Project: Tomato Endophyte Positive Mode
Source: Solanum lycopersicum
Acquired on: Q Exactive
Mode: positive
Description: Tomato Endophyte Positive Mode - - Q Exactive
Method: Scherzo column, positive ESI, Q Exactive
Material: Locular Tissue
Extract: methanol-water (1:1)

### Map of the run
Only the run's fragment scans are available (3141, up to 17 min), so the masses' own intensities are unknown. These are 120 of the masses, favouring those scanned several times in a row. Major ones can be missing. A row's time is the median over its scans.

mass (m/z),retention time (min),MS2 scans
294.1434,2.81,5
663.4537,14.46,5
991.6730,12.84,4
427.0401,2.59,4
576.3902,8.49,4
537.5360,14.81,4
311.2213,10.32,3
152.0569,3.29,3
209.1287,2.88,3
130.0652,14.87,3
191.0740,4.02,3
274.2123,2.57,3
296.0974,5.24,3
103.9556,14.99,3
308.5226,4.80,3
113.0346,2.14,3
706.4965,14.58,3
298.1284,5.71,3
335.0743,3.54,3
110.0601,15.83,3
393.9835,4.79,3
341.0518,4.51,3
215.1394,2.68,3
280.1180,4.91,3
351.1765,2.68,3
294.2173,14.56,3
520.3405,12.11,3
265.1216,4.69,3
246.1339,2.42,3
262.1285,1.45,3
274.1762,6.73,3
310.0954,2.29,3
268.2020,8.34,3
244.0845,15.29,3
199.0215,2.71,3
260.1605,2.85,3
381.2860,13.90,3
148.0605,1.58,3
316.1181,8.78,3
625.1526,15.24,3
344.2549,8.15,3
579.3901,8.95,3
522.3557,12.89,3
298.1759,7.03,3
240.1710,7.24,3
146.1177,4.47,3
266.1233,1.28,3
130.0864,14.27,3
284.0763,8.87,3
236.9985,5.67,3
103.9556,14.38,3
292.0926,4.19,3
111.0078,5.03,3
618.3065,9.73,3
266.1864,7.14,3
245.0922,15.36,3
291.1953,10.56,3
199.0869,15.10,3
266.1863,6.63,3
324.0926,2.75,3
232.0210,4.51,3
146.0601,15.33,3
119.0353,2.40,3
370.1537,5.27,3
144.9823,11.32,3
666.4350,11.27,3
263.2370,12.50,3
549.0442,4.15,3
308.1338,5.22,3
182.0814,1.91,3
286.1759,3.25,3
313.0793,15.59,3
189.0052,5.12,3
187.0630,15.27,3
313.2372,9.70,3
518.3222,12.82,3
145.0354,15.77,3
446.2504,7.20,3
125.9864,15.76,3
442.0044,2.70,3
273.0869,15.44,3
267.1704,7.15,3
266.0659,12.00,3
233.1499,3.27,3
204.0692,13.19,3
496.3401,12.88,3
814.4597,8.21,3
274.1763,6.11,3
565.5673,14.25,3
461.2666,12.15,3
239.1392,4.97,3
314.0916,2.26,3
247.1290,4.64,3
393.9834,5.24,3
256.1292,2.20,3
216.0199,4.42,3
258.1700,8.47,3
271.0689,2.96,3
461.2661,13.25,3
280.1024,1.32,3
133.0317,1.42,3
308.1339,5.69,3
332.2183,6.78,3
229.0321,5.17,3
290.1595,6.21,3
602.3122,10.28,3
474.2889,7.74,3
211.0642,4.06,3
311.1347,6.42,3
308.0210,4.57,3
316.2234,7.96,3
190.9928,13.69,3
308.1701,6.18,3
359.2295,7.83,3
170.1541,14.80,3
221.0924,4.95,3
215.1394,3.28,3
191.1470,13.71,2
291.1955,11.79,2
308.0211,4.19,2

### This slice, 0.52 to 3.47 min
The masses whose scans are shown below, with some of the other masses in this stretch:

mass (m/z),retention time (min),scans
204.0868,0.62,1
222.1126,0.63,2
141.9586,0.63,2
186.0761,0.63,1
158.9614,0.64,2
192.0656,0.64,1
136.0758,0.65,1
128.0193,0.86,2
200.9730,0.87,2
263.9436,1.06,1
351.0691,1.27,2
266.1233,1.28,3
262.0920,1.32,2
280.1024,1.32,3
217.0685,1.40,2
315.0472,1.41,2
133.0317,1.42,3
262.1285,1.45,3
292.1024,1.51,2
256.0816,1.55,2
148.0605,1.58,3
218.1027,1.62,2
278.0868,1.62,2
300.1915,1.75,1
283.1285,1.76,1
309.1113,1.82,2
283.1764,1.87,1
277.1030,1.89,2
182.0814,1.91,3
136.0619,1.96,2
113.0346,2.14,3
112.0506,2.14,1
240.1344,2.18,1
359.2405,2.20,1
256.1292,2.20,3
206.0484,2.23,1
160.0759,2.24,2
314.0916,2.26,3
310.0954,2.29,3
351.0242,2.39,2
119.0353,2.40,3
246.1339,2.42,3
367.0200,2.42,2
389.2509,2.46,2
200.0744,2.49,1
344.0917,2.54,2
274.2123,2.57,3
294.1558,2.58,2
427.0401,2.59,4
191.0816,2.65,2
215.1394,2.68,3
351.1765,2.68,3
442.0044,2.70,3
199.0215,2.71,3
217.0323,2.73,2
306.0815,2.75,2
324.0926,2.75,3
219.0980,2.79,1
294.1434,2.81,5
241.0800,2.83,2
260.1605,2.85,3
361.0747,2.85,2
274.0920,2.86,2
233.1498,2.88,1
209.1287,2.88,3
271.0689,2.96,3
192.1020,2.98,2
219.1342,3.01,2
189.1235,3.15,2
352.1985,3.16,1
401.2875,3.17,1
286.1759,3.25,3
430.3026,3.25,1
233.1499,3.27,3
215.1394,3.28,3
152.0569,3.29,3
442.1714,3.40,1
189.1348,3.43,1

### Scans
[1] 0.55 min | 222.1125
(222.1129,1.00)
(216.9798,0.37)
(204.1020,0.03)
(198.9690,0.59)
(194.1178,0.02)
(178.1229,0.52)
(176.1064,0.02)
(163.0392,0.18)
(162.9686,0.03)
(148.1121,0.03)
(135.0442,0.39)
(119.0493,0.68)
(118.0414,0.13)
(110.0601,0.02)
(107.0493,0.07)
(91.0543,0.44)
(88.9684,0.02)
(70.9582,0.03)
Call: Composition C12H16NO3+; not identified further. (p = 0.97).
Fragment ions:
  91.0543 = C7H7+ loss of C5H9NO3
  107.0493 = C7H7O+ loss of C5H9NO2
  118.0414 = C8H6O+•
  119.0493 = C8H7O+ loss of C4H9NO2
  135.0442 = C8H7O2+ loss of C4H9NO
  148.1121 = C10H14N+ loss of C2H2O3
  163.0392 = C9H7O3+ loss of C3H9N
  178.1229 = C11H16NO+ loss of CO2
  204.1020 = C12H14NO2+ loss of H2O
  222.1129 = C12H16NO3+ precursor

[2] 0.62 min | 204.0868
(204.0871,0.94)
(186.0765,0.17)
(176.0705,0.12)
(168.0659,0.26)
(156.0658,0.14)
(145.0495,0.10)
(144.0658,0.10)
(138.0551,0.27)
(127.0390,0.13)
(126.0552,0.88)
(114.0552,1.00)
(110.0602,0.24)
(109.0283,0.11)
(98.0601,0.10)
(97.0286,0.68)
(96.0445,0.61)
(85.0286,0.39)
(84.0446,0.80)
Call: Composition C8H14NO5+; not identified further. (p = 1.00). Class: Organooxygen compounds.
Candidates, with the chance of each:
  CC1=NC2C(O1)OC(CO)C(O)C2O as [M+H]+ 0.20
  N-acetylglucosamine, CC(=O)NC1C(O)OC(CO)C(O)C1O as [M+H-H2O]+ 0.05
  none of these 0.75
Fragment ions:
  84.0446 = C4H6NO+ loss of C4H8O4
  85.0286 = C4H5O2+ loss of C4H9NO3
  96.0445 = C5H6NO+ loss of C3H8O4
  97.0286 = C5H5O2+ loss of C3H9NO3
  98.0601 = C5H8NO+ loss of C3H6O4
  109.0283 = C6H5O2+
  110.0602 = C6H8NO+ loss of C2H6O4
  114.0552 = C5H8NO2+ loss of C3H6O3
  126.0552 = C6H8NO2+ loss of C2H6O3
  127.0390 = C6H7O3+ loss of C2H7NO2
  138.0551 = C7H8NO2+
  144.0658 = C6H10NO3+ loss of C2H4O2
  145.0495 = C6H9O4+ loss of C2H5NO
  156.0658 = C7H10NO3+ loss of CH4O2
  168.0659 = C8H10NO3+ loss of 2 H2O
  186.0765 = C8H12NO4+ loss of H2O
  204.0871 = C8H14NO5+ precursor

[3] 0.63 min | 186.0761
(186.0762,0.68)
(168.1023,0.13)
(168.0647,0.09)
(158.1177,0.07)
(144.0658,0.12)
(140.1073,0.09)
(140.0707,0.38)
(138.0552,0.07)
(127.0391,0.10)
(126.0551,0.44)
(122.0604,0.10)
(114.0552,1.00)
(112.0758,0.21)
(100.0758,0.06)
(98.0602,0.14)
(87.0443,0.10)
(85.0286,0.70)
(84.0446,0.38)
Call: Composition C8H12NO4+; not identified further. (p = 1.00).
Fragment ions:
  84.0446 = C4H6NO+ loss of C4H6O3
  85.0286 = C4H5O2+ loss of C4H7NO2
  87.0443 = C4H7O2+ loss of C4H5NO2
  98.0602 = C5H8NO+ loss of C3H4O3
  100.0758 = C5H10NO+ loss of C3H2O3
  112.0758 = C6H10NO+ loss of C2H2O3
  114.0552 = C5H8NO2+ loss of C3H4O2
  122.0604 = C7H8NO+ loss of CH2O2 + H2O
  126.0551 = C6H8NO2+ loss of C2H4O2
  127.0391 = C6H7O3+ loss of C2H5NO
  138.0552 = C7H8NO2+ loss of CH4O2
  140.0707 = C7H10NO2+ loss of CH2O2
  144.0658 = C6H10NO3+ loss of C2H2O
  186.0762 = C8H12NO4+ precursor

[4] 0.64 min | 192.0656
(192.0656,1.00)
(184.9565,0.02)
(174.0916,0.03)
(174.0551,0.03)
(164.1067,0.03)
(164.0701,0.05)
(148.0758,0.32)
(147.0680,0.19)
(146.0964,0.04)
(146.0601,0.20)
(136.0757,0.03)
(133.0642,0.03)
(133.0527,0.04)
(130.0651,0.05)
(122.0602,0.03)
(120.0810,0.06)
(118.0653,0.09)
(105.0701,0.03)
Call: C10H10NO3+; most likely C10H9NO3 as [M+H]+. No structure assigned. (p = 0.92).
Fragment ions:
  105.0701 = C8H9+ loss of C2HNO3
  118.0653 = C8H8N+ loss of C2H2O3
  120.0810 = C8H10N+ loss of C2O3
  122.0602 = C7H8NO+ loss of C3H2O2
  130.0651 = C9H8N+ loss of CH2O3
  133.0527 = C8H7NO+•
  133.0642 = C9H9O+ loss of CHNO2
  136.0757 = C8H10NO+ loss of C2O2
  146.0601 = C9H8NO+ loss of CH2O2
  147.0680 = C9H9NO+•
  148.0758 = C9H10NO+ loss of CO2
  164.0701 = C9H10NO2+ loss of CO
  174.0551 = C10H8NO2+ loss of H2O
  192.0656 = C10H10NO3+ precursor

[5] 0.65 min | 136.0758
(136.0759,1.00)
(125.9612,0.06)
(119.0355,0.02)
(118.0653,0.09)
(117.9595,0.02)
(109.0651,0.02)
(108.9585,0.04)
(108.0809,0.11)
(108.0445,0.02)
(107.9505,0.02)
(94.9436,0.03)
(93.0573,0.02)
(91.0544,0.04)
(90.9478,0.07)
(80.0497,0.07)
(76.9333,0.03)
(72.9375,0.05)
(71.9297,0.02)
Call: Composition C8H10NO+; not identified further. (p = 0.99).
Fragment ions:
  80.0497 = C5H6N+ loss of C3H4O
  91.0544 = C7H7+ loss of CH3NO
  93.0573 = C6H7N+•
  108.0445 = C6H6NO+ loss of C2H4
  108.0809 = C7H10N+ loss of CO
  109.0651 = C7H9O+ loss of HCN
  118.0653 = C8H8N+ loss of H2O
  136.0759 = C8H10NO+ precursor

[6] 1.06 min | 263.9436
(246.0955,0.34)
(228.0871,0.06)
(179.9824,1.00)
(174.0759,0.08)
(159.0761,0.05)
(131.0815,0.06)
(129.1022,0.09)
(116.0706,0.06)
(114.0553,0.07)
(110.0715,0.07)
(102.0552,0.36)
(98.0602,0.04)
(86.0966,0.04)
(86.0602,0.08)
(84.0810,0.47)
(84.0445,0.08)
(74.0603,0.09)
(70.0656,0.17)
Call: Not annotated.

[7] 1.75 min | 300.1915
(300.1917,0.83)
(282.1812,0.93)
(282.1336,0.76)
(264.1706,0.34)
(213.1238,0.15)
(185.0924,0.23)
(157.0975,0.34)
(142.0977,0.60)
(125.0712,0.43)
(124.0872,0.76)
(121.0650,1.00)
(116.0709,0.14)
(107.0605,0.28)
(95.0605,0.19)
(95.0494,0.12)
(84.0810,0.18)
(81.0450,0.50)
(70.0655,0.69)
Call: Neutral losses: H2O to 282.1812, 2 H2O to 264.1706. Small ions: 157.0975 C7H13N2O2+, 142.0977 C6H12N3O+, 125.0712 C6H9N2O+, 124.0872 C6H10N3+, 121.0650 C8H9O+, 116.0709 C5H10NO2+, 107.0605 C6H7N2+, 95.0605 C5H7N2+, 95.0494 C6H7O+, 84.0810 C5H10N+, 81.0450 C4H5N2+, 70.0655 C4H8N+.

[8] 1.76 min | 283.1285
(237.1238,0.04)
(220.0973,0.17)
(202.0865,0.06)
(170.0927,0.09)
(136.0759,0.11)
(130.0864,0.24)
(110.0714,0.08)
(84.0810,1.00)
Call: C13H19N2O5+; most likely C13H18N2O5 as [M+H]+. No structure assigned. (p = 0.96).
Fragment ions:
  84.0810 = C5H10N+ loss of C8H9NO5
  130.0864 = C6H12NO2+ loss of C7H7NO3
  136.0759 = C8H10NO+ loss of C5H9NO4
  202.0865 = C12H12NO2+
  220.0973 = C12H14NO3+ loss of CH5NO2

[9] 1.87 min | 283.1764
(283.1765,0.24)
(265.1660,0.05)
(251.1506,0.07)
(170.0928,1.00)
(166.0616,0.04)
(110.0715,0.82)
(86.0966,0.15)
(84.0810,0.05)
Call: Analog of Histidinyl-Leucine (CC(C)CC(NC(=O)C(N)Cc1c[nH]cn1)C(=O)O); mass difference +14.0157, +CH2. Likely C13H22N4O3, observed as [M+H]+. The scaffold is a hypothesis.
Fragment ions:
  84.0810 = C5H10N+ loss of C8H13N3O3
  86.0966 = C5H12N+ loss of C8H11N3O3
  110.0715 = C5H8N3+ loss of C8H15NO3
  166.0616 = C7H8N3O2+ loss of C6H15NO
  170.0928 = C7H12N3O2+ loss of C6H11NO
  251.1506 = C12H19N4O2+ loss of CH4O
  265.1660 = C13H21N4O2+ loss of H2O
  283.1765 = C13H23N4O3+ precursor

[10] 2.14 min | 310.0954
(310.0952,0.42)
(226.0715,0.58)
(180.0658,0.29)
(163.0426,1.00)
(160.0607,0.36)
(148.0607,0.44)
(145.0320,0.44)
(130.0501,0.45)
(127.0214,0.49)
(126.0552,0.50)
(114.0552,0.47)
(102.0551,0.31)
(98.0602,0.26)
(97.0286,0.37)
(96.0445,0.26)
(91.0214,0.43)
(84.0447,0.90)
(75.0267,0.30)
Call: Tentative composition C11H20NO7S+. (p = 0.59).
Fragment ions:
  75.0267 = C3H7S+
  84.0447 = C4H6NO+
  91.0214 = C3H7OS+
  96.0445 = C5H6NO+
  97.0286 = C5H5O2+
  98.0602 = C5H8NO+
  102.0551 = C4H8NO2+
  114.0552 = C5H8NO2+ loss of C6H12O5S
  126.0552 = C6H8NO2+ loss of C5H12O5S
  127.0214 = C6H7OS+ loss of C5H13NO6
  130.0501 = C5H8NO3+ loss of C6H12O4S
  145.0320 = C6H9O2S+ loss of C5H11NO5
  148.0607 = C5H10NO4+ loss of C6H10O3S
  160.0607 = C6H10NO4+ loss of C5H10O3S
  163.0426 = C6H11O3S+ loss of C5H9NO4
  180.0658 = C9H10NO3+
  226.0715 = C10H12NO5+
  310.0952 = C11H20NO7S+ precursor

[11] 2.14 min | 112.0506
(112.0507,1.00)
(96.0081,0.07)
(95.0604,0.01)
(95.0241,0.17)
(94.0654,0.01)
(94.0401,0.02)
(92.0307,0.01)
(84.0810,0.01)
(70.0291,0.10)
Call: C4H6N3O+; most likely C4H5N3O as [M+H]+. No structure assigned. (p = 0.99). Class: Diazines.
Candidates for C4H5N3O [M+H]+, with the chance of each:
  Isocytosine, Nc1nc(=O)cc[nH]1 0.32
  Cytosine, N=c1ccnc(O)[nH]1 0.09
  none of these 0.59
Fragment ions:
  70.0291 = C3H4NO+ loss of CH2N2
  94.0401 = C4H4N3+ loss of H2O
  95.0241 = C4H3N2O+ loss of NH3
  112.0507 = C4H6N3O+ precursor

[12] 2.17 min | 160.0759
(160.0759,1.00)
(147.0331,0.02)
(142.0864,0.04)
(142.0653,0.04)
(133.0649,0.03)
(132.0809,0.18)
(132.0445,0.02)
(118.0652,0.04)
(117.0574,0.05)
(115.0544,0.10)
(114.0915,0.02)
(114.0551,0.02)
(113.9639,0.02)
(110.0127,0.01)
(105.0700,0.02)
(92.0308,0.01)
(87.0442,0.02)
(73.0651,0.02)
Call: Composition C10H10NO+; not identified further. (p = 1.00).
Fragment ions:
  105.0700 = C8H9+ loss of C2HNO
  115.0544 = C9H7+ loss of CH3NO
  117.0574 = C8H7N+•
  118.0652 = C8H8N+ loss of C2H2O
  132.0445 = C8H6NO+ loss of C2H4
  132.0809 = C9H10N+ loss of CO
  133.0649 = C9H9O+ loss of HCN
  142.0653 = C10H8N+ loss of H2O
  160.0759 = C10H10NO+ precursor

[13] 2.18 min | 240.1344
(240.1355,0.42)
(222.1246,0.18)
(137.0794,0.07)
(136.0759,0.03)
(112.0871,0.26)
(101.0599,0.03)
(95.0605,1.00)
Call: C11H18N3O3+; most likely C11H17N3O3 as [M+H]+. No structure assigned. (p = 1.00). Class: Fatty Acyls.
Fragment ions:
  95.0605 = C5H7N2+ loss of C6H11NO3
  112.0871 = C5H10N3+ loss of C6H8O3
  222.1246 = C11H16N3O2+ loss of H2O
  240.1355 = C11H18N3O3+ precursor

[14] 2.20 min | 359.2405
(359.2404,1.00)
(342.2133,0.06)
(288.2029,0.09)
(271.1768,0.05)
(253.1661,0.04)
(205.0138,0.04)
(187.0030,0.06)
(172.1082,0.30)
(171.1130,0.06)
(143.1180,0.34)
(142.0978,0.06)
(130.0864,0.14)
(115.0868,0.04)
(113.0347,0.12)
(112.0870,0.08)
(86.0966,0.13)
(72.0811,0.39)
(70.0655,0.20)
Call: C15H31N6O4+; most likely C15H30N6O4 as [M+H]+. No structure assigned. (p = 0.98). Class: Polypeptides.
Fragment ions:
  70.0655 = C4H8N+
  72.0811 = C4H10N+
  86.0966 = C5H12N+
  112.0870 = C5H10N3+
  113.0347 = C4H5N2O2+
  115.0868 = C5H11N2O+
  130.0864 = C6H12NO2+
  142.0978 = C6H12N3O+
  143.1180 = C7H15N2O+
  171.1130 = C8H15N2O2+ loss of C7H16N4O2
  172.1082 = C7H14N3O2+ loss of C8H17N3O2
  253.1661 = C12H21N4O2+ loss of C3H10N2O2
  271.1768 = C12H23N4O3+ loss of C3H8N2O
  288.2029 = C12H26N5O3+ loss of C3H5NO
  342.2133 = C15H28N5O4+ loss of NH3
  359.2404 = C15H31N6O4+ precursor

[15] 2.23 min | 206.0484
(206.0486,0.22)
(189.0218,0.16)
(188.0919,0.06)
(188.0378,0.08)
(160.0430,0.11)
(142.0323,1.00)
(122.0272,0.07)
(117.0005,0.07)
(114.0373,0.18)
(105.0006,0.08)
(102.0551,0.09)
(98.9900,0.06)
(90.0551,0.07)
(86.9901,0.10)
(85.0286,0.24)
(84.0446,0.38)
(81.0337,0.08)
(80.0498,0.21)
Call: C7H12NO4S+; most likely C7H11NO4S as [M+H]+. No structure assigned. (p = 0.89). Class: Carboxylic acids and derivatives.
Candidates for C7H11NO4S [M+H]+, with the chance of each:
  4-[[(1R)-1-carboxy-2-sulfanylethyl]amino]but-2-enoic acid, O=C(O)C=CCNC(CS)C(=O)O 0.17
  O=C(O)CCC1NC(C(=O)O)CS1 (in silico) 0.13
  4-[(2R)-2-amino-2-carboxyethyl]sulfanylbut-2-enoic acid, NC(CSCC=CC(=O)O)C(=O)O 0.04
  none of these 0.66
Fragment ions:
  80.0498 = C5H6N+ loss of C2H6O4S
  81.0337 = C5H5O+ loss of C2H7NO3S
  84.0446 = C4H6NO+ loss of C3H6O3S
  85.0286 = C4H5O2+ loss of C3H7NO2S
  86.9901 = C3H3OS+ loss of C4H9NO3
  90.0551 = C3H8NO2+ loss of C4H4O2S
  98.9900 = C4H3OS+ loss of C3H9NO3
  102.0551 = C4H8NO2+ loss of C3H4O2S
  105.0006 = C3H5O2S+ loss of C4H7NO2
  114.0373 = C5H8NS+ loss of C2H4O4
  117.0005 = C4H5O2S+ loss of C3H7NO2
  122.0272 = C3H8NO2S+ loss of C4H4O2
  142.0323 = C6H8NOS+ loss of CH2O2 + H2O
  160.0430 = C6H10NO2S+ loss of CH2O2
  188.0378 = C7H10NO3S+ loss of H2O
  189.0218 = C7H9O4S+ loss of NH3
  206.0486 = C7H12NO4S+ precursor

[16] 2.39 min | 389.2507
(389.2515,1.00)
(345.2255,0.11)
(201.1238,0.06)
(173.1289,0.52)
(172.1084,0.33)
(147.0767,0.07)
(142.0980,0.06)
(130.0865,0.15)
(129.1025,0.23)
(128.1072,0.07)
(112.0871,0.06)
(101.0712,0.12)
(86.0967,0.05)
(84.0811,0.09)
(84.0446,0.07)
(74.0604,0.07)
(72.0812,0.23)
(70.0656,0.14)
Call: C16H33N6O5+; most likely C16H32N6O5 as [M+H]+. No structure assigned. (p = 0.99). Class: Polypeptides.
Candidates for C16H32N6O5 [M+H]+, with the chance of each:
  COC(=O)C(CCCN=C(N)N)NC(=O)C(NC(=O)C(N)C(C)O)C(C)C (in silico) 0.14
  none of these 0.86
Fragment ions:
  70.0656 = C4H8N+
  72.0812 = C4H10N+
  74.0604 = C3H8NO+
  84.0446 = C4H6NO+
  84.0811 = C5H10N+
  86.0967 = C5H12N+
  101.0712 = C4H9N2O+
  112.0871 = C5H10N3+
  128.1072 = C7H14NO+
  129.1025 = C6H13N2O+
  130.0865 = C6H12NO2+
  142.0980 = C6H12N3O+
  147.0767 = C5H11N2O3+
  172.1084 = C7H14N3O2+
  173.1289 = C8H17N2O2+
  201.1238 = C9H17N2O3+ loss of C7H16N4O2
  345.2255 = C14H29N6O4+ loss of C2H4O
  389.2515 = C16H33N6O5+ precursor

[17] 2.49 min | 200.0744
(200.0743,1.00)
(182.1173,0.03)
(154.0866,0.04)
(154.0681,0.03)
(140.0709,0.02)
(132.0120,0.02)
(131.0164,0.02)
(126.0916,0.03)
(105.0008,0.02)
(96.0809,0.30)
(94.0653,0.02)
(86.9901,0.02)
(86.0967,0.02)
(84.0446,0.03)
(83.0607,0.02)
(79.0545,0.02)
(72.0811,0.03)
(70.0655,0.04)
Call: Composition C9H14NO2S+; not identified further. (p = 0.98). Class: Carboxylic acids and derivatives.
Candidates, with the chance of each:
  2-cyclopentyl-4,5-dihydro-1,3-thiazole-4-carboxylic acid, O=C(O)C1CSC(C2CCCC2)=N1 as [M+H]+ 0.06
  2-(cyclopentanecarbonylamino)-3-sulfanylpropanoic acid, O=C(NC(CS)C(=O)O)C1CCCC1 as [M+H-H2O]+ 0.04
  none of these 0.90
Fragment ions:
  70.0655 = C4H8N+ loss of C5H6O2S
  72.0811 = C4H10N+ loss of C5H4O2S
  79.0545 = C6H7+ loss of C3H7NO2S
  84.0446 = C4H6NO+ loss of C5H8OS
  86.0967 = C5H12N+ loss of C4H2O2S
  86.9901 = C3H3OS+ loss of C6H11NO
  94.0653 = C6H8N+ loss of C3H6O2S
  96.0809 = C6H10N+ loss of C3H4O2S
  105.0008 = C3H5O2S+ loss of C6H9N
  126.0916 = C7H12NO+ loss of C2H2OS
  131.0164 = C5H7O2S+ loss of C4H7N
  132.0120 = C4H6NO2S+ loss of C5H8
  140.0709 = C7H10NO2+ loss of C2H4S
  154.0681 = C8H12NS+ loss of CH2O2
  154.0866 = C8H12NO2+ loss of CH2S
  200.0743 = C9H14NO2S+ precursor

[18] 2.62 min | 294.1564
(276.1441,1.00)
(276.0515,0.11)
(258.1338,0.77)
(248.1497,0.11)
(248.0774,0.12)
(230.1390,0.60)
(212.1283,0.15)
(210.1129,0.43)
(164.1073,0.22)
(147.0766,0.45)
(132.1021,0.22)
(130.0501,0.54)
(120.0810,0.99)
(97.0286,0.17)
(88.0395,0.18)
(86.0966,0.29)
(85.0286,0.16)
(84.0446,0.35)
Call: C12H24NO7+; most likely C12H23NO7 as [M+H]+. No structure assigned. (p = 0.90). Class: Carboxylic acids and derivatives.
Candidates for C12H23NO7 [M+H]+, with the chance of each:
  CC(C)CC(NC(C=O)C(O)C(O)C(O)CO)C(=O)O 0.07
  CC(C)CC(NCC(=O)C(O)C(O)C(O)CO)C(=O)O 0.06
  none of these 0.87
Fragment ions:
  84.0446 = C4H6NO+
  85.0286 = C4H5O2+
  86.0966 = C5H12N+
  88.0395 = C3H6NO2+
  97.0286 = C5H5O2+
  120.0810 = C8H10N+
  130.0501 = C5H8NO3+ loss of C7H16O4
  132.1021 = C6H14NO2+ loss of C6H10O5
  164.1073 = C10H14NO+
  210.1129 = C11H16NO3+
  212.1283 = C11H18NO3+
  230.1390 = C11H20NO4+ loss of CH2O2 + H2O
  248.1497 = C11H22NO5+ loss of CH2O2
  258.1338 = C12H20NO5+ loss of 2 H2O
  276.1441 = C12H22NO6+ loss of H2O

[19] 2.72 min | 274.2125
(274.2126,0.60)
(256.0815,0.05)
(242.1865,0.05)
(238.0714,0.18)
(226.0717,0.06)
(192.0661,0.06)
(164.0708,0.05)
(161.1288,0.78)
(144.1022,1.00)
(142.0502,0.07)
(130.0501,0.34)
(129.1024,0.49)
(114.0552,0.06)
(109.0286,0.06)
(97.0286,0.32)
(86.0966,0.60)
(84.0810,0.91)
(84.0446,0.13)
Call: C13H28N3O3+; most likely C13H27N3O3 as [M+H]+. No structure assigned. (p = 1.00). Class: Carboxylic acids and derivatives.
Fragment ions:
  84.0446 = C4H6NO+ loss of C9H22N2O2
  84.0810 = C5H10N+ loss of C8H18N2O3
  86.0966 = C5H12N+ loss of C8H16N2O3
  97.0286 = C5H5O2+
  109.0286 = C6H5O2+
  114.0552 = C5H8NO2+ loss of C8H20N2O
  129.1024 = C6H13N2O+ loss of C7H15NO2
  130.0501 = C5H8NO3+ loss of C8H20N2
  142.0502 = C6H8NO3+
  144.1022 = C7H14NO2+ loss of C6H14N2O
  161.1288 = C7H17N2O2+ loss of C6H11NO
  242.1865 = C12H24N3O2+ loss of CH4O
  274.2126 = C13H28N3O3+ precursor

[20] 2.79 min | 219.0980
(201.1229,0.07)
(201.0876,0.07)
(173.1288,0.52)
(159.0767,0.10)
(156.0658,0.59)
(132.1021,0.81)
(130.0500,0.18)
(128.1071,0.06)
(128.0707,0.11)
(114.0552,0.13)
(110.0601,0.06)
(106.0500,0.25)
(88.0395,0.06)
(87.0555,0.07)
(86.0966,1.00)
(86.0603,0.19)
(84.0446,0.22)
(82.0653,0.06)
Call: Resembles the [M+H]+ spectrum of gamma-Glutamylleucine (CC(C)CC(N=C(O)CCC(N)C(=O)O)C(=O)O, m/z 261.1445); the precursor differs by -C3H6. Likely C8H14N2O5, observed as [M+H]+. The link is tentative.
Fragment ions:
  84.0446 = C4H6NO+ loss of C4H9NO4
  86.0603 = C4H8NO+ loss of C4H7NO4
  86.0966 = C5H12N+ loss of C3H3NO5
  110.0601 = C6H8NO+ loss of C2H7NO4
  128.0707 = C6H10NO2+ loss of C2H5NO3
  130.0500 = C5H8NO3+ loss of C3H7NO2
  132.1021 = C6H14NO2+ loss of C2HNO3
  156.0658 = C7H10NO3+ loss of CH5NO2
  201.0876 = C8H13N2O4+ loss of H2O

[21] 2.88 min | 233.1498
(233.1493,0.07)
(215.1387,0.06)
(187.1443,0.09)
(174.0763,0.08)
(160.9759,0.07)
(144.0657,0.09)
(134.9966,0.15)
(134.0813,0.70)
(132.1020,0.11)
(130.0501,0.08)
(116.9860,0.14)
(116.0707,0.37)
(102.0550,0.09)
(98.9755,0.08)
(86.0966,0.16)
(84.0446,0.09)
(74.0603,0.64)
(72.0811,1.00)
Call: C10H21N2O4+; most likely C10H20N2O4 as [M+H]+. No structure assigned. (p = 0.93). Class: Carboxylic acids and derivatives.
Candidates for C10H20N2O4 [M+H]+, with the chance of each:
  COC(=O)C(NC(=O)C(N)C(C)C)C(C)O (in silico) 0.20
  none of these 0.80
Fragment ions:
  72.0811 = C4H10N+ loss of C6H11NO4
  74.0603 = C3H8NO+ loss of C7H13NO3
  84.0446 = C4H6NO+ loss of C6H15NO3
  86.0966 = C5H12N+ loss of C5H9NO4
  102.0550 = C4H8NO2+ loss of C6H13NO2
  116.0707 = C5H10NO2+ loss of C5H11NO2
  130.0501 = C5H8NO3+ loss of C5H13NO
  132.1020 = C6H14NO2+ loss of C4H7NO2
  134.0813 = C5H12NO3+ loss of C5H9NO
  144.0657 = C6H10NO3+ loss of C4H11NO
  174.0763 = C7H12NO4+ loss of C3H9N
  187.1443 = C9H19N2O2+ loss of CH2O2
  215.1387 = C10H19N2O3+ loss of H2O
  233.1493 = C10H21N2O4+ precursor

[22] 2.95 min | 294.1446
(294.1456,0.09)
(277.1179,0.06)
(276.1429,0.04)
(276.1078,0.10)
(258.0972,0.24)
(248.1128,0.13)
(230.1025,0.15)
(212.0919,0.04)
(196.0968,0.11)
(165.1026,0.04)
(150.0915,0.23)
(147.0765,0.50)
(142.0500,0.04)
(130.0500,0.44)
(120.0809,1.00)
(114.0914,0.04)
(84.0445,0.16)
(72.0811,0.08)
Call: [M+H]+ of C14H19N3O4; probably Phe-Gln, NC(=O)CCC(NC(=O)C(N)Cc1ccccc1)C(=O)O or a near isomer. (p = 0.85). Class: Carboxylic acids and derivatives.
Fragment ions:
  72.0811 = C4H10N+
  84.0445 = C4H6NO+
  114.0914 = C6H12NO+ loss of C8H8N2O3
  120.0809 = C8H10N+ loss of C6H10N2O4
  130.0500 = C5H8NO3+ loss of C9H12N2O
  147.0765 = C5H11N2O3+ loss of C9H9NO
  150.0915 = C9H12NO+ loss of C5H8N2O3
  196.0968 = C10H14NO3+ loss of C4H6N2O
  277.1179 = C14H17N2O4+ loss of NH3
  294.1456 = C14H20N3O4+ precursor

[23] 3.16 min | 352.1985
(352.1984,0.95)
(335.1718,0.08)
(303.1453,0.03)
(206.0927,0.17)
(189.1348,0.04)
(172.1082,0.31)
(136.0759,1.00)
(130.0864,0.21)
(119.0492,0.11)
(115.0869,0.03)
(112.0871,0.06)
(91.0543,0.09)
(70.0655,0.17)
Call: C16H26N5O4+; most likely C16H25N5O4 as [M+H]+. No structure assigned. (p = 0.99). Class: Carboxylic acids and derivatives.
Candidates for C16H25N5O4 [M+H]+, with the chance of each:
  COC(=O)C(CCCN=C(N)N)NC(=O)C(N)Cc1ccc(O)cc1 0.13
  none of these 0.87
Fragment ions:
  70.0655 = C4H8N+
  91.0543 = C7H7+
  112.0871 = C5H10N3+
  119.0492 = C8H7O+
  130.0864 = C6H12NO2+
  136.0759 = C8H10NO+
  172.1082 = C7H14N3O2+ loss of C9H12N2O2
  189.1348 = C7H17N4O2+ loss of C9H9NO2
  206.0927 = C10H12N3O2+ loss of C6H14N2O2
  335.1718 = C16H23N4O4+ loss of NH3
  352.1984 = C16H26N5O4+ precursor

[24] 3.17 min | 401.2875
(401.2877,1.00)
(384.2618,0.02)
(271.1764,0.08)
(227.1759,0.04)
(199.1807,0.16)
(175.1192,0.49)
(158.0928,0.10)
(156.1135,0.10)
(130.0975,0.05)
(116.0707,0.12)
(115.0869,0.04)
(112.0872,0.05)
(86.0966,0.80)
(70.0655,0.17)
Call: [M+H]+ of C18H36N6O4: isoleucylleucylarginine, CCC(C)C(N)C(=O)NC(CC(C)C)C(=O)NC(CCCN=C(N)N)C(=O)O, or an isomer much like it. (p = 0.98). Class: Polypeptides.
Fragment ions:
  70.0655 = C4H8N+
  86.0966 = C5H12N+
  112.0872 = C5H10N3+
  115.0869 = C5H11N2O+
  116.0707 = C5H10NO2+
  130.0975 = C5H12N3O+
  156.1135 = C7H14N3O+
  158.0928 = C6H12N3O2+
  175.1192 = C6H15N4O2+
  199.1807 = C11H23N2O+
  227.1759 = C12H23N2O2+ loss of C6H14N4O2
  271.1764 = C12H23N4O3+ loss of C6H14N2O
  401.2877 = C18H37N6O4+ precursor

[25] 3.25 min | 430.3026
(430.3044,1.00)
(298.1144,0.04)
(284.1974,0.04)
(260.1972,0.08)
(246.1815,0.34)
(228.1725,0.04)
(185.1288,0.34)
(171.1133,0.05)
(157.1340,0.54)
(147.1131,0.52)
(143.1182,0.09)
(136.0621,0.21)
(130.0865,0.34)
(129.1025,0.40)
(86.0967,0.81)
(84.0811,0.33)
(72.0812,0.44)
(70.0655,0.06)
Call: [M+H]+ of C20H39N5O5; a weak lead is CCC(C)C(N)C(=O)NC(C(=O)NC(C)C(=O)NC(CCCCN)C(=O)O)C(C)C or something close to it. (p = 0.52). Class: Polypeptides.
Fragment ions:
  70.0655 = C4H8N+
  72.0812 = C4H10N+
  84.0811 = C5H10N+
  86.0967 = C5H12N+
  129.1025 = C6H13N2O+
  130.0865 = C6H12NO2+
  136.0621 = C5H6N5+
  143.1182 = C7H15N2O+
  147.1131 = C6H15N2O2+
  157.1340 = C8H17N2O+
  171.1133 = C8H15N2O2+
  185.1288 = C9H17N2O2+
  246.1815 = C11H24N3O3+ loss of C9H16N2O2
  260.1972 = C12H26N3O3+ loss of C8H14N2O2
  284.1974 = C14H26N3O3+ loss of C6H14N2O2
  430.3044 = C20H40N5O5+ precursor

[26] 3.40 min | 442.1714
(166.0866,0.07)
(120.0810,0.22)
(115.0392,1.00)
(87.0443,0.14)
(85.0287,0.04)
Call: Composition C20H28NO10+; not identified further. (p = 0.98). Class: Carboxylic acids and derivatives.
Fragment ions:
  85.0287 = C4H5O2+
  87.0443 = C4H7O2+
  115.0392 = C5H7O3+
  120.0810 = C8H10N+
  166.0866 = C9H12NO2+

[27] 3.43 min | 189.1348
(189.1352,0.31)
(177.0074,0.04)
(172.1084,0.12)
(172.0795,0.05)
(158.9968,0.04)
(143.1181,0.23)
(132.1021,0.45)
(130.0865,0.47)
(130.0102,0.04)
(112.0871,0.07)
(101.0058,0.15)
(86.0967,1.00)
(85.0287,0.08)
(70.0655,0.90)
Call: C7H17N4O2+; most likely C7H16N4O2 as [M+H]+. No structure assigned. (p = 0.85). Class: Carboxylic acids and derivatives.
Fragment ions:
  70.0655 = C4H8N+ loss of C3H9N3O2
  85.0287 = C4H5O2+ loss of C3H12N4
  86.0967 = C5H12N+ loss of C2H5N3O2
  112.0871 = C5H10N3+ loss of C2H7NO2
  130.0865 = C6H12NO2+ loss of CH5N3
  132.1021 = C6H14NO2+ loss of CH3N3
  172.1084 = C7H14N3O2+ loss of NH3
  189.1352 = C7H17N4O2+ precursor

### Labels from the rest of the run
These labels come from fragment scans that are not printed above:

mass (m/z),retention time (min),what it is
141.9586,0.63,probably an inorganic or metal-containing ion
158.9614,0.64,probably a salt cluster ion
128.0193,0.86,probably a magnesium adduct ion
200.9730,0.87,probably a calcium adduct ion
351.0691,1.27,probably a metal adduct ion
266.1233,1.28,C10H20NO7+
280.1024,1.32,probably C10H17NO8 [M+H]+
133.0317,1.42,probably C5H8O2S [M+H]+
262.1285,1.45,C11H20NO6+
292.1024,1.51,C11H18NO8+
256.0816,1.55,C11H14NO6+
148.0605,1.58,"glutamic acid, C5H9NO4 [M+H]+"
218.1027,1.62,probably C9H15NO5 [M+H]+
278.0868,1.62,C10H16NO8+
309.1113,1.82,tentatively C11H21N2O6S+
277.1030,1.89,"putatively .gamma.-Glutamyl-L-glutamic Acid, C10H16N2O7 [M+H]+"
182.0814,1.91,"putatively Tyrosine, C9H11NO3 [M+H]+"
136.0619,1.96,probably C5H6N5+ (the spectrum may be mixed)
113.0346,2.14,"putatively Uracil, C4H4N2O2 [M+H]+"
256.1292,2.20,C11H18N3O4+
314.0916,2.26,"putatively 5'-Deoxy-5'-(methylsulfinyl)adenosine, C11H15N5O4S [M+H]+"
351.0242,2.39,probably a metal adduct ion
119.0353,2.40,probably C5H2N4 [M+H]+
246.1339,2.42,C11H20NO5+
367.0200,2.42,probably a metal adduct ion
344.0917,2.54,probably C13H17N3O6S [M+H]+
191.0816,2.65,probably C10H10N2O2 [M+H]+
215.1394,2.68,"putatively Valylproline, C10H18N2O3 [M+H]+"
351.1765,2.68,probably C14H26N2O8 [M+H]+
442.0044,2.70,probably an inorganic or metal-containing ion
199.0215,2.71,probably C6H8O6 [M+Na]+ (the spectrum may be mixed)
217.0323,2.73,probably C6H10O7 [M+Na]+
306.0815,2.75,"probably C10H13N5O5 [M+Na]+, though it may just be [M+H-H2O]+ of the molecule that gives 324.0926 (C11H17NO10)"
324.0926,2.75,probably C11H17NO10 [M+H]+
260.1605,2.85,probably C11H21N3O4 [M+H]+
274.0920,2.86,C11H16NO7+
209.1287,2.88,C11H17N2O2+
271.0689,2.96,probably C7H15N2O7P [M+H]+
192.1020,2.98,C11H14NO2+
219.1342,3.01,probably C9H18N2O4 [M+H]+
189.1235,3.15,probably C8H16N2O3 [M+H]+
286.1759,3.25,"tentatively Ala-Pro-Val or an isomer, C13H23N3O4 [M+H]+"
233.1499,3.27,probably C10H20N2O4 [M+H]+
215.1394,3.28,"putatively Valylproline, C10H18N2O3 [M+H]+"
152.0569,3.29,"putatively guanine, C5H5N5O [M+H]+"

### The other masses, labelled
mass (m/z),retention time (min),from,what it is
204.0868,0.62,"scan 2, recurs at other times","C8H14NO5+ (perhaps background, or a peak's tail)"
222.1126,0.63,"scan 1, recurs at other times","C12H16NO3+ (perhaps background, or a peak's tail)"
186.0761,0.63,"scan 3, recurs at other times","C8H12NO4+ (perhaps background, or a peak's tail)"
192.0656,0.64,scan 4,probably C10H9NO3 [M+H]+
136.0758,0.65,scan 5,C8H10NO+
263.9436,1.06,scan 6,unassigned
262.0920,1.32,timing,probably [M+H-H2O]+ of the molecule that gives 280.1024 (C10H17NO8)
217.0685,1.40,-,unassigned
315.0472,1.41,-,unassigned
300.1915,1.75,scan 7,unassigned
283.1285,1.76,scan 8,probably C13H18N2O5 [M+H]+
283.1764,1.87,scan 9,probably C13H22N4O3 [M+H]+
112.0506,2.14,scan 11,probably C4H5N3O [M+H]+
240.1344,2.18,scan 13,probably C11H17N3O3 [M+H]+
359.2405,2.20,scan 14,probably C15H30N6O4 [M+H]+
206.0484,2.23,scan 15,probably C7H11NO4S [M+H]+
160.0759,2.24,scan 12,C10H10NO+
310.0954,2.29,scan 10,tentatively C11H20NO7S+
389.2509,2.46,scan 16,probably C16H32N6O5 [M+H]+
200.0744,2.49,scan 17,C9H14NO2S+
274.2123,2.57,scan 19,probably C13H27N3O3 [M+H]+
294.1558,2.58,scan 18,probably C12H23NO7 [M+H]+
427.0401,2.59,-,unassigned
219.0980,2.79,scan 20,probably C8H14N2O5 [M+H]+
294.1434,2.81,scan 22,"likely Phe-Gln or an isomer, C14H19N3O4 [M+H]+"
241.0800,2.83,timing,probably [M+Na]+ of the molecule that gives 219.0980 (C8H14N2O5)
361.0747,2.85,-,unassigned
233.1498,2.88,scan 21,probably C10H20N2O4 [M+H]+
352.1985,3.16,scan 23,probably C16H25N5O4 [M+H]+
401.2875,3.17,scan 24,"isoleucylleucylarginine or an isomer, C18H36N6O4 [M+H]+"
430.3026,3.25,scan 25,"tentatively CCC(C)C(N)C(=O)NC(C(=O)NC(C)C(=O)NC(CCCCN)C(=O)O)C(C)C or an isomer, C20H39N5O5 [M+H]+"
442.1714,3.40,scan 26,C20H28NO10+
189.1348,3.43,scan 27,probably C7H16N4O2 [M+H]+

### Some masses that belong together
- At 1.32 min, 2 masses probably come from one molecule, C10H17NO8: 280.1024 [M+H]+ and 262.0920 [M+H-H2O]+.
- At 2.79 min, 2 masses probably come from one molecule, C8H14N2O5: 219.0980 [M+H]+ and 241.0800 [M+Na]+.